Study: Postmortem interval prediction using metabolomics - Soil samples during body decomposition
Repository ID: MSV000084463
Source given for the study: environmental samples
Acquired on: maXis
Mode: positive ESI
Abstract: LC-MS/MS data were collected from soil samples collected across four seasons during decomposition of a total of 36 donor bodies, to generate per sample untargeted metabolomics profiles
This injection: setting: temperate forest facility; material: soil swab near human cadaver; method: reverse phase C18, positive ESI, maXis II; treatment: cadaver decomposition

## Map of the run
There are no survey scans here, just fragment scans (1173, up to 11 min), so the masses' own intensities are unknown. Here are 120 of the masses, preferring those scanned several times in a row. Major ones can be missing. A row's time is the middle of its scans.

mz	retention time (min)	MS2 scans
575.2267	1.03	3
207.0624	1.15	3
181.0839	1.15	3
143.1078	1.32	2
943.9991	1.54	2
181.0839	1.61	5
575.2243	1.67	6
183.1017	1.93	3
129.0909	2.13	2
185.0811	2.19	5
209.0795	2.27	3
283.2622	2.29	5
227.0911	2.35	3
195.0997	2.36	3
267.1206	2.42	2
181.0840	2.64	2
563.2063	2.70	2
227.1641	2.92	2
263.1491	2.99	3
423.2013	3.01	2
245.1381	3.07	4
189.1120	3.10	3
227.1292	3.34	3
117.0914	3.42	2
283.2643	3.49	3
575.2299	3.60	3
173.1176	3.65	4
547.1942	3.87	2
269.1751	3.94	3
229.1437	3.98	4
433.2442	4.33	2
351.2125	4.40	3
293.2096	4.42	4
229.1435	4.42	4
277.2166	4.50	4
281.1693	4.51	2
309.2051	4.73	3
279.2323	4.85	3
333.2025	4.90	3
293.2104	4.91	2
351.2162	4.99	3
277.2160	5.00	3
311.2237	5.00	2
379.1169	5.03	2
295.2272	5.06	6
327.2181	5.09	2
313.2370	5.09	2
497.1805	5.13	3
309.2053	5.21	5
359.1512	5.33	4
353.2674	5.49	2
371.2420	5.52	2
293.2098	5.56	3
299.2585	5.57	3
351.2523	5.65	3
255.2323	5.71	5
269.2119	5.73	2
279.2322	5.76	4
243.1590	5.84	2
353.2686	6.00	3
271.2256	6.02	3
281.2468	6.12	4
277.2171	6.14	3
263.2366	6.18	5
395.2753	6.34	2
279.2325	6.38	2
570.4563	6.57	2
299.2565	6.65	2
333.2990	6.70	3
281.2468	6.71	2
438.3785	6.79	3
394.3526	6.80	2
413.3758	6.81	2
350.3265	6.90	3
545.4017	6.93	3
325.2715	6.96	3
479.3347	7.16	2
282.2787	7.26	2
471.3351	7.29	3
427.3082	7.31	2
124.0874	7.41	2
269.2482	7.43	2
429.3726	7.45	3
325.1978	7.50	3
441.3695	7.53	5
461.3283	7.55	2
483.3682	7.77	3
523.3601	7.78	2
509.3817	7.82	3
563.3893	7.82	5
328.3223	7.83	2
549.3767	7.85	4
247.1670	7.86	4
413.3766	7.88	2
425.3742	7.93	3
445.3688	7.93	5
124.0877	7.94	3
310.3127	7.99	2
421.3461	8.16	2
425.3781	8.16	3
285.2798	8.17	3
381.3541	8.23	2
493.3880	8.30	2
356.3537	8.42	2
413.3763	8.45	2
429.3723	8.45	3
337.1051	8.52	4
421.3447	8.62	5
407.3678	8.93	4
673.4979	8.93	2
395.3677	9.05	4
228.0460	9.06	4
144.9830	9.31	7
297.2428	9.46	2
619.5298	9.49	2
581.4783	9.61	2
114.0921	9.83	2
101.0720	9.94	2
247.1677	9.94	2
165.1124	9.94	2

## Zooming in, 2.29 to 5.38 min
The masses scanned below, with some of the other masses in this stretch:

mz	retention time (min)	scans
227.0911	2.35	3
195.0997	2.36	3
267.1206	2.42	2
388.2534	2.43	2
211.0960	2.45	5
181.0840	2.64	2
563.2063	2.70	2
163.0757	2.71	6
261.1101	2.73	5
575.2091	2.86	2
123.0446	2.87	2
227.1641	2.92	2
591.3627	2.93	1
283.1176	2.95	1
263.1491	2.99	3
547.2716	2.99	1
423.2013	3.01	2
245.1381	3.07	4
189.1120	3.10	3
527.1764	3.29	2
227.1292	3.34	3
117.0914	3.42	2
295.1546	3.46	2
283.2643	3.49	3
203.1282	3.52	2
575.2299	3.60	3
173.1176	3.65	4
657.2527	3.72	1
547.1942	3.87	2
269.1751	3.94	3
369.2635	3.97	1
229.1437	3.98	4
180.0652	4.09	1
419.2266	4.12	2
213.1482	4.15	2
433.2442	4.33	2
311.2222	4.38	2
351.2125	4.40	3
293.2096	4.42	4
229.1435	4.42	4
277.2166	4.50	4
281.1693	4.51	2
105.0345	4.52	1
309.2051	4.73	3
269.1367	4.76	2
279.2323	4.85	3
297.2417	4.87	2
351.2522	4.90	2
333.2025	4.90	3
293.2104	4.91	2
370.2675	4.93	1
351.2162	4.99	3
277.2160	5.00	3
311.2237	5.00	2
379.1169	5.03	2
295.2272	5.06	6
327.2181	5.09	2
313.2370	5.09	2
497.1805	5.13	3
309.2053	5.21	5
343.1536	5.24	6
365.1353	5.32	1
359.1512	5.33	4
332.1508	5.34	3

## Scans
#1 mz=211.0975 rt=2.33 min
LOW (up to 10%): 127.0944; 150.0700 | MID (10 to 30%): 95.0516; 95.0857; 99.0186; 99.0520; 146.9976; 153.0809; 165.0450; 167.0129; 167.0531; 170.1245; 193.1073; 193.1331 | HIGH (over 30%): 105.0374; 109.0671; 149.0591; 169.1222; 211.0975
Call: The ion is C11H15O4+. A better scan would help confirm this. Much of the strong signal is not assigned to this ion.

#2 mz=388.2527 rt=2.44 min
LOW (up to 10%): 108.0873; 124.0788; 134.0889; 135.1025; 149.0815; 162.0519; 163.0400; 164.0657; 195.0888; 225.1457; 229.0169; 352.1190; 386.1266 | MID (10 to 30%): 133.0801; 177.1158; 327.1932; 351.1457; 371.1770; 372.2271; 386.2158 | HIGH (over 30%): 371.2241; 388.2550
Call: The ion is C16H38NO9+. (p = 0.98). Class: Organooxygen compounds. A better scan would help confirm this.
Assigned peaks:
  135.1025 C6H15O3+
  149.0815 C6H13O4+
  163.0400 C9H7O3+
  371.2241 C16H35O9+
  388.2550 C16H38NO9+ (precursor)

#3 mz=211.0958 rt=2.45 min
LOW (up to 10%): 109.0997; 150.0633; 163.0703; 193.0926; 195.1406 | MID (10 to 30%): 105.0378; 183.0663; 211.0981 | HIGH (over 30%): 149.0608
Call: [M+H]+ of C11H14O4, probably 2-(2-Hydroxyethoxy)ethyl benzoate, O=C(OCCOCCO)c1ccccc1. A better scan would help confirm this. (p = 0.74).
Structure candidates for C11H14O4 [M+H]+, most likely first:
  2-(2-Hydroxyethoxy)ethyl benzoate, O=C(OCCOCCO)c1ccccc1, p=74%
  something else, p=26%
Assigned peaks:
  149.0608 C9H9O2+ (piece *CCOC(=O)c1ccccc1)
  183.0663 C9H11O4+
  211.0981 C11H15O4+ (precursor)

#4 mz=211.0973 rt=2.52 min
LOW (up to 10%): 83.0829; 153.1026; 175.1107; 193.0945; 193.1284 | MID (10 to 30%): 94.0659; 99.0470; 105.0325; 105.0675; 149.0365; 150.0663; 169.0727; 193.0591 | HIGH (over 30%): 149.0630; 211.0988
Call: The ion is C11H15O4+. A better scan would help confirm this. Much of the strong signal is not assigned to this ion.

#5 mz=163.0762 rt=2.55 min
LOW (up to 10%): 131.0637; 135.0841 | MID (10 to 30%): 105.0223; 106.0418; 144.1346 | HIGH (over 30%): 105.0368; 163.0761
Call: Best ion formula, uncertain: C10H11O2+. A better scan would help confirm this.

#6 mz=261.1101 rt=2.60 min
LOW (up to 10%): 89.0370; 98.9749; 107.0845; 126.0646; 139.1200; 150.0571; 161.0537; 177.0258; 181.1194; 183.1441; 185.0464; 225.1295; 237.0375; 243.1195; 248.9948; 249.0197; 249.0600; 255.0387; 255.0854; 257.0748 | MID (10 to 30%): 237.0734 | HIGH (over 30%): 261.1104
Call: The ion is C13H18NaO4+. This ion alone may not settle the call.

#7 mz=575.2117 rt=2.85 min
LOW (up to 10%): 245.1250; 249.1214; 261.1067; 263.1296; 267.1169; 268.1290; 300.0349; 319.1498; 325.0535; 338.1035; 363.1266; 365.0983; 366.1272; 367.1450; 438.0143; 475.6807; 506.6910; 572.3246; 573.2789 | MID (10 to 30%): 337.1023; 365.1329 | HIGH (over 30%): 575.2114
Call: Best ion formula, uncertain: C27H36NaO12+. A better scan would help confirm this. (p = 0.77).
Assigned peaks:
  261.1067 C13H18NaO4+
  263.1296 C15H19O4+
  319.1498 C16H24NaO5+
  337.1023 C18H18NaO5+
  365.0983 C19H18NaO6+
  365.1329 C20H22NaO5+
  575.2114 C27H36NaO12+ (precursor)

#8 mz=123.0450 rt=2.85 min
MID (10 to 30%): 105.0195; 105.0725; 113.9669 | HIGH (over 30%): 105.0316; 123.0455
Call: The ion is C7H7O2+. A better scan would help confirm this.

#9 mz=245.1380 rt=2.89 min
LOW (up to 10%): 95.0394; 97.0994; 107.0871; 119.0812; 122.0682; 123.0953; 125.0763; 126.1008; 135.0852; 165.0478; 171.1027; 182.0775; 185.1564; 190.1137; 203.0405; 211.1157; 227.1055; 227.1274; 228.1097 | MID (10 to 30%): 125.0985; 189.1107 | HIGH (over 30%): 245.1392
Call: Best ion formula, uncertain: C12H21O5+.

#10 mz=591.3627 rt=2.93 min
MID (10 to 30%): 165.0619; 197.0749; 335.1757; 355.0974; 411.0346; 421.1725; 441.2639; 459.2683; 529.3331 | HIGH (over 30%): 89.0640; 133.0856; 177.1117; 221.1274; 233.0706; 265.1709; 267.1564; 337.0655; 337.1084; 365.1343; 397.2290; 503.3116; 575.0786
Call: Best ion formula, uncertain: C26H55O14+. A better scan would help confirm this.

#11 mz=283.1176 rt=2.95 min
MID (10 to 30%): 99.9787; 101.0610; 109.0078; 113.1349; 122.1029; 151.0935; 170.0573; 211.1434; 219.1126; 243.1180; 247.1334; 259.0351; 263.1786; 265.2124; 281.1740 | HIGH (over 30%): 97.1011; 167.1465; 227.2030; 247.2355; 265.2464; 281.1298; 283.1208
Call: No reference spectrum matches. Formula: undetermined. By mass alone: 97.1011 C7H13+.

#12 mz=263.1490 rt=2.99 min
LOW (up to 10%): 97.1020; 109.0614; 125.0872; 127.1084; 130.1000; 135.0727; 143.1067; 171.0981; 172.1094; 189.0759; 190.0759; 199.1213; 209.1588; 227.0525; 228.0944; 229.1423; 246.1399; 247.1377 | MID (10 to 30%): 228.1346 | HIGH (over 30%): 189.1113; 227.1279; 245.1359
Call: Ion C12H23O6+, likely [M+H]+ of C12H22O6; structure open. (p = 0.97). Class: Hydroxy acids and derivatives.
Assigned peaks:
  97.1020 C7H13+
  189.1113 C9H17O4+
  227.1279 C12H19O4+
  245.1359 C12H21O5+

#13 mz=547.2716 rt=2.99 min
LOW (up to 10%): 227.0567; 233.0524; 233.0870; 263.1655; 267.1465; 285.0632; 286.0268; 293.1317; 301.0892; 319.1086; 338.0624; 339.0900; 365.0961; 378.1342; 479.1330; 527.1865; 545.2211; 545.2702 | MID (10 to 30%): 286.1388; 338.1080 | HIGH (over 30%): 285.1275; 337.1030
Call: Appears at about the same time as scan 12, and the two masses fit one molecule, C12H22O6, as [M+H]+ there and [2M+Na]+ here. That would make the ion C24H44NaO12+.
Assigned peaks:
  285.0632 C12H13O8+
  301.0892 C11H18NaO8+

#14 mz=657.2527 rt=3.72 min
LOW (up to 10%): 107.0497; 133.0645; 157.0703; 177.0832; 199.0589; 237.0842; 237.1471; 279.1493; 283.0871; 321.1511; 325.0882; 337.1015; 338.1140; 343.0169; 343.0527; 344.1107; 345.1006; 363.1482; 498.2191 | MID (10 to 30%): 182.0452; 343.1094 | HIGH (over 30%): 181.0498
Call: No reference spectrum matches. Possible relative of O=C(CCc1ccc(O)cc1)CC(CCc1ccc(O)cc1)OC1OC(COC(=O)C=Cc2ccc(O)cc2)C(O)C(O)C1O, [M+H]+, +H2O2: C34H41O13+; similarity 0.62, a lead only. Formula: undetermined.

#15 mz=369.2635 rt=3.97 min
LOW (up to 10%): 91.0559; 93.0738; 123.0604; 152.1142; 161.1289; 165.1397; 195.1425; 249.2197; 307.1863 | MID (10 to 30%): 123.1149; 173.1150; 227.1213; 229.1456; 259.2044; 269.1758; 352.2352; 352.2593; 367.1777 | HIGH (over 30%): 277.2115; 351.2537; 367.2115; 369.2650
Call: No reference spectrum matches. Formula: undetermined. Precursor loses NH3 to 352.2352, H2O to 351.2537. By mass alone: 165.1397 C10H17N2+.

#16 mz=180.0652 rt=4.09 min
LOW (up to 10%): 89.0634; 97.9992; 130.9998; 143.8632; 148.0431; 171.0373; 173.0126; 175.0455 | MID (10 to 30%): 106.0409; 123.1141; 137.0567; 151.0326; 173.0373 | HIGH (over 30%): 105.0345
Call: The ion is C9H10NO3+. (p = 0.94).
Assigned peaks:
  105.0345 C7H5O+

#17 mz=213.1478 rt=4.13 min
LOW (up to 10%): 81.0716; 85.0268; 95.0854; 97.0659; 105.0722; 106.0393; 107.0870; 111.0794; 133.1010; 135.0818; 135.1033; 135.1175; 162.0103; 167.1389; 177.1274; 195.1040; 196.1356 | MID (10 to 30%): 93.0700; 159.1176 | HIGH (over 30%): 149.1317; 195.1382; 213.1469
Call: Ion C12H21O3+, likely [M+H]+ of C12H20O3; structure open. (p = 0.81).
Structure candidates, most likely first:
  Dodecanedioic acid, O=C(O)CCCCCCCCCCC(=O)O as [M+H-H2O]+, p=17%
  oxacyclotridecane-2,9-dione, O=C1CCCCCCC(=O)OCCCC1 as [M+H]+, p=5%
  something else, p=78%
Assigned peaks:
  81.0716 C6H9+
  93.0700 C7H9+
  95.0854 C7H11+
  97.0659 C6H9O+
  107.0870 C8H11+
  133.1010 C10H13+
  135.1033 C6H15O3+
  135.1175 C10H15+
  149.1317 C11H17+
  159.1176 C12H15+
  177.1274 C12H17O+
  195.1382 C12H19O2+
  213.1469 C12H21O3+ (precursor)

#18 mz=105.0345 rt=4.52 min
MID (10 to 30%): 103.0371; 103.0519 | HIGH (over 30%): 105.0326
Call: Best ion formula, uncertain: C7H5O+. Possibly formed in the source.

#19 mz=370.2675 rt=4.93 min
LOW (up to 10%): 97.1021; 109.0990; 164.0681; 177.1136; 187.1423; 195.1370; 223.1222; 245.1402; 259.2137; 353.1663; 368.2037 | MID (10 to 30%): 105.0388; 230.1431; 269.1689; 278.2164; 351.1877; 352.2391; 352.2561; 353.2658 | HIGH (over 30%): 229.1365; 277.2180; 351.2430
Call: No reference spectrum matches. Formula: undetermined. Precursor loses H2O to 352.2561. By mass alone: 97.1021 C7H13+.

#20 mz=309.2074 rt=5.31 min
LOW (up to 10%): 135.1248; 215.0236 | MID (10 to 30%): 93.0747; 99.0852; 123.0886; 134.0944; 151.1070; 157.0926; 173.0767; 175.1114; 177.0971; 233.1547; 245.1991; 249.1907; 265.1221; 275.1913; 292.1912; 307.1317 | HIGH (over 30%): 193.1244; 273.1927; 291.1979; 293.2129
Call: Best ion formula, uncertain: C18H29O4+. A better scan would help confirm this.

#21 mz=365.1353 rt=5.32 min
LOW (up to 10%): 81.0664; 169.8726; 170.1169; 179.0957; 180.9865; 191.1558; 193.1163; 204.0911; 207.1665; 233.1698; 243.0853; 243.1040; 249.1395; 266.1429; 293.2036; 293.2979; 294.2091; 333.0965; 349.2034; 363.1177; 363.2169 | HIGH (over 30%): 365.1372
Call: The ion is C20H22NaO5+. This ion alone may not settle the call.

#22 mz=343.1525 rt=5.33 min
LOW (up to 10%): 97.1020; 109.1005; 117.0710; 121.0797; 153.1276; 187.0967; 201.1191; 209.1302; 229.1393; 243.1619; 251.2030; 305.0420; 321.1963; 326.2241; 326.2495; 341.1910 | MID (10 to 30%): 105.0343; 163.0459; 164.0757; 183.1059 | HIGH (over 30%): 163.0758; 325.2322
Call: [M+H]+ of C20H22O5; best candidate, uncertain: Di(propylene glycol) dibenzoate, CC(COCC(C)OC(=O)c1ccccc1)OC(=O)c1ccccc1. (p = 0.60).
Structure candidates for C20H22O5 [M+H]+, most likely first:
  Di(propylene glycol) dibenzoate, CC(COCC(C)OC(=O)c1ccccc1)OC(=O)c1ccccc1, p=60%
  2-(2-benzoyloxypropoxy)propyl benzoate, CC(COC(=O)c1ccccc1)OCC(C)OC(=O)c1ccccc1, p=4%
  something else, p=36%
Assigned peaks:
  97.1020 C7H13+
  105.0343 C7H5O+
  163.0758 C10H11O2+
  187.0967 C9H15O4+

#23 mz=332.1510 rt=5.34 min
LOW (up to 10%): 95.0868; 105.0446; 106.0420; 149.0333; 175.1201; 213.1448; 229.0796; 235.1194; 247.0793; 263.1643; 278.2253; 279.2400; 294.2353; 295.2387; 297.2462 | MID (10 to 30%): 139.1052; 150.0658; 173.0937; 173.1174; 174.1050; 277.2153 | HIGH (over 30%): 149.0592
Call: The ion is C18H22NO5+. A better scan would help confirm this. (p = 0.94).
Assigned peaks:
  95.0868 C7H11+
  149.0592 C9H9O2+
  173.1174 C9H17O3+

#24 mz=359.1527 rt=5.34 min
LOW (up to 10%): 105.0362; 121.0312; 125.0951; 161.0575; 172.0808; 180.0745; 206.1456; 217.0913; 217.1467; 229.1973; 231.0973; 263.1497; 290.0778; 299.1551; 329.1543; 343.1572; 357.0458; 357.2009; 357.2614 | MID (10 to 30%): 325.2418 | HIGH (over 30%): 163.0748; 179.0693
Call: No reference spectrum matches. Tentative formulas, best first: C18H23N4O2S+, score 0.19.

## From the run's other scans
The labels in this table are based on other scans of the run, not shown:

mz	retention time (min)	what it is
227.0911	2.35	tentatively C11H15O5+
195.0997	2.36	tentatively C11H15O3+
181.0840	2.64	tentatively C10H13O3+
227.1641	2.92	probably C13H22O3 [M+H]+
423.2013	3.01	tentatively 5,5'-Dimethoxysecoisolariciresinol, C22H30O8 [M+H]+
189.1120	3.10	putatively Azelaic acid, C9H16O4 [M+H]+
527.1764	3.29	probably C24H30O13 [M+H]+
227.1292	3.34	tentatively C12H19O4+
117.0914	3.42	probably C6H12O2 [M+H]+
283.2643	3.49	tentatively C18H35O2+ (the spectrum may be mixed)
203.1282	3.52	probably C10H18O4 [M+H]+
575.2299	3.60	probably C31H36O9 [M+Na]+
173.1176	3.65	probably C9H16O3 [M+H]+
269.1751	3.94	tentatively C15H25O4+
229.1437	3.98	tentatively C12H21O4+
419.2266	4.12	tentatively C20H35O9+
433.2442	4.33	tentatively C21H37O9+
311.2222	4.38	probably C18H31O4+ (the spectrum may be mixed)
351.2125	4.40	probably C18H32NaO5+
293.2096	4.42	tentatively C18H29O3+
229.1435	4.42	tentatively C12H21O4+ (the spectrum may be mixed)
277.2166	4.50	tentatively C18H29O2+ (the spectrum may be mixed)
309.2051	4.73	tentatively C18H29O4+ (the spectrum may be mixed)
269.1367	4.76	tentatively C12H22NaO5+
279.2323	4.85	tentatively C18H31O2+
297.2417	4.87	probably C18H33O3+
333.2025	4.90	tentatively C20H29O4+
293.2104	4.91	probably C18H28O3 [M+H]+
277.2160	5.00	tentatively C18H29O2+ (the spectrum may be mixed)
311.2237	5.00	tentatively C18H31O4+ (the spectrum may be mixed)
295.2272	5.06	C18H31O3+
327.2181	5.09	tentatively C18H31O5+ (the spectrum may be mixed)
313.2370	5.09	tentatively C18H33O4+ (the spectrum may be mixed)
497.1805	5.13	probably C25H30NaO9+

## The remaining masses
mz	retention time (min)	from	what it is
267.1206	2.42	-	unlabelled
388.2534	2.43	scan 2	probably C16H38NO9+
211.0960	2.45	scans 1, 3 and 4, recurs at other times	likely 2-(2-Hydroxyethoxy)ethyl benzoate, C11H14O4 [M+H]+, usually a lab contaminant (perhaps background, or a peak's tail)
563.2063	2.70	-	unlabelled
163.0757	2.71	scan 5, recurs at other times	tentatively C10H11O2+ (perhaps background, or a peak's tail)
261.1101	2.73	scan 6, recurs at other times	probably C13H18NaO4+ (perhaps background, or a peak's tail)
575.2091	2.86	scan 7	tentatively C27H36NaO12+
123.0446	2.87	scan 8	probably C7H7O2+
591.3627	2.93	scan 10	tentatively C26H55O14+
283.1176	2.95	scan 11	unlabelled
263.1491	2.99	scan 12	probably C12H22O6 [M+H]+
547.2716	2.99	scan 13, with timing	probably [2M+Na]+ of the molecule that gives 263.1491 (C12H22O6)
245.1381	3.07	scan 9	tentatively C12H21O5+
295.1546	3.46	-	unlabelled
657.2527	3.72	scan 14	unlabelled
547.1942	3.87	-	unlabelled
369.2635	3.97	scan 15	unlabelled
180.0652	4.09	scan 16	C9H10NO3+
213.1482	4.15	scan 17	probably C12H20O3 [M+H]+
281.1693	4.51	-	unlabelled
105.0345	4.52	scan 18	tentatively C7H5O+
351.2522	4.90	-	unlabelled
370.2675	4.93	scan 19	unlabelled
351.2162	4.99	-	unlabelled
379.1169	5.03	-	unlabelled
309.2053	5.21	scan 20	tentatively C18H29O4+
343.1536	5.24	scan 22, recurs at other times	tentatively Di(propylene glycol) dibenzoate, C20H22O5 [M+H]+, usually a lab contaminant (perhaps background, or a peak's tail)
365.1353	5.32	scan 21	probably C20H22NaO5+
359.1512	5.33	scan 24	unlabelled
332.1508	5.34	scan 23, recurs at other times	probably C18H22NO5+ (perhaps background, or a peak's tail)

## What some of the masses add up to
- At 2.99 min, 2 masses probably come from one molecule, C12H22O6: 263.1491 [M+H]+ and 547.2716 [2M+Na]+.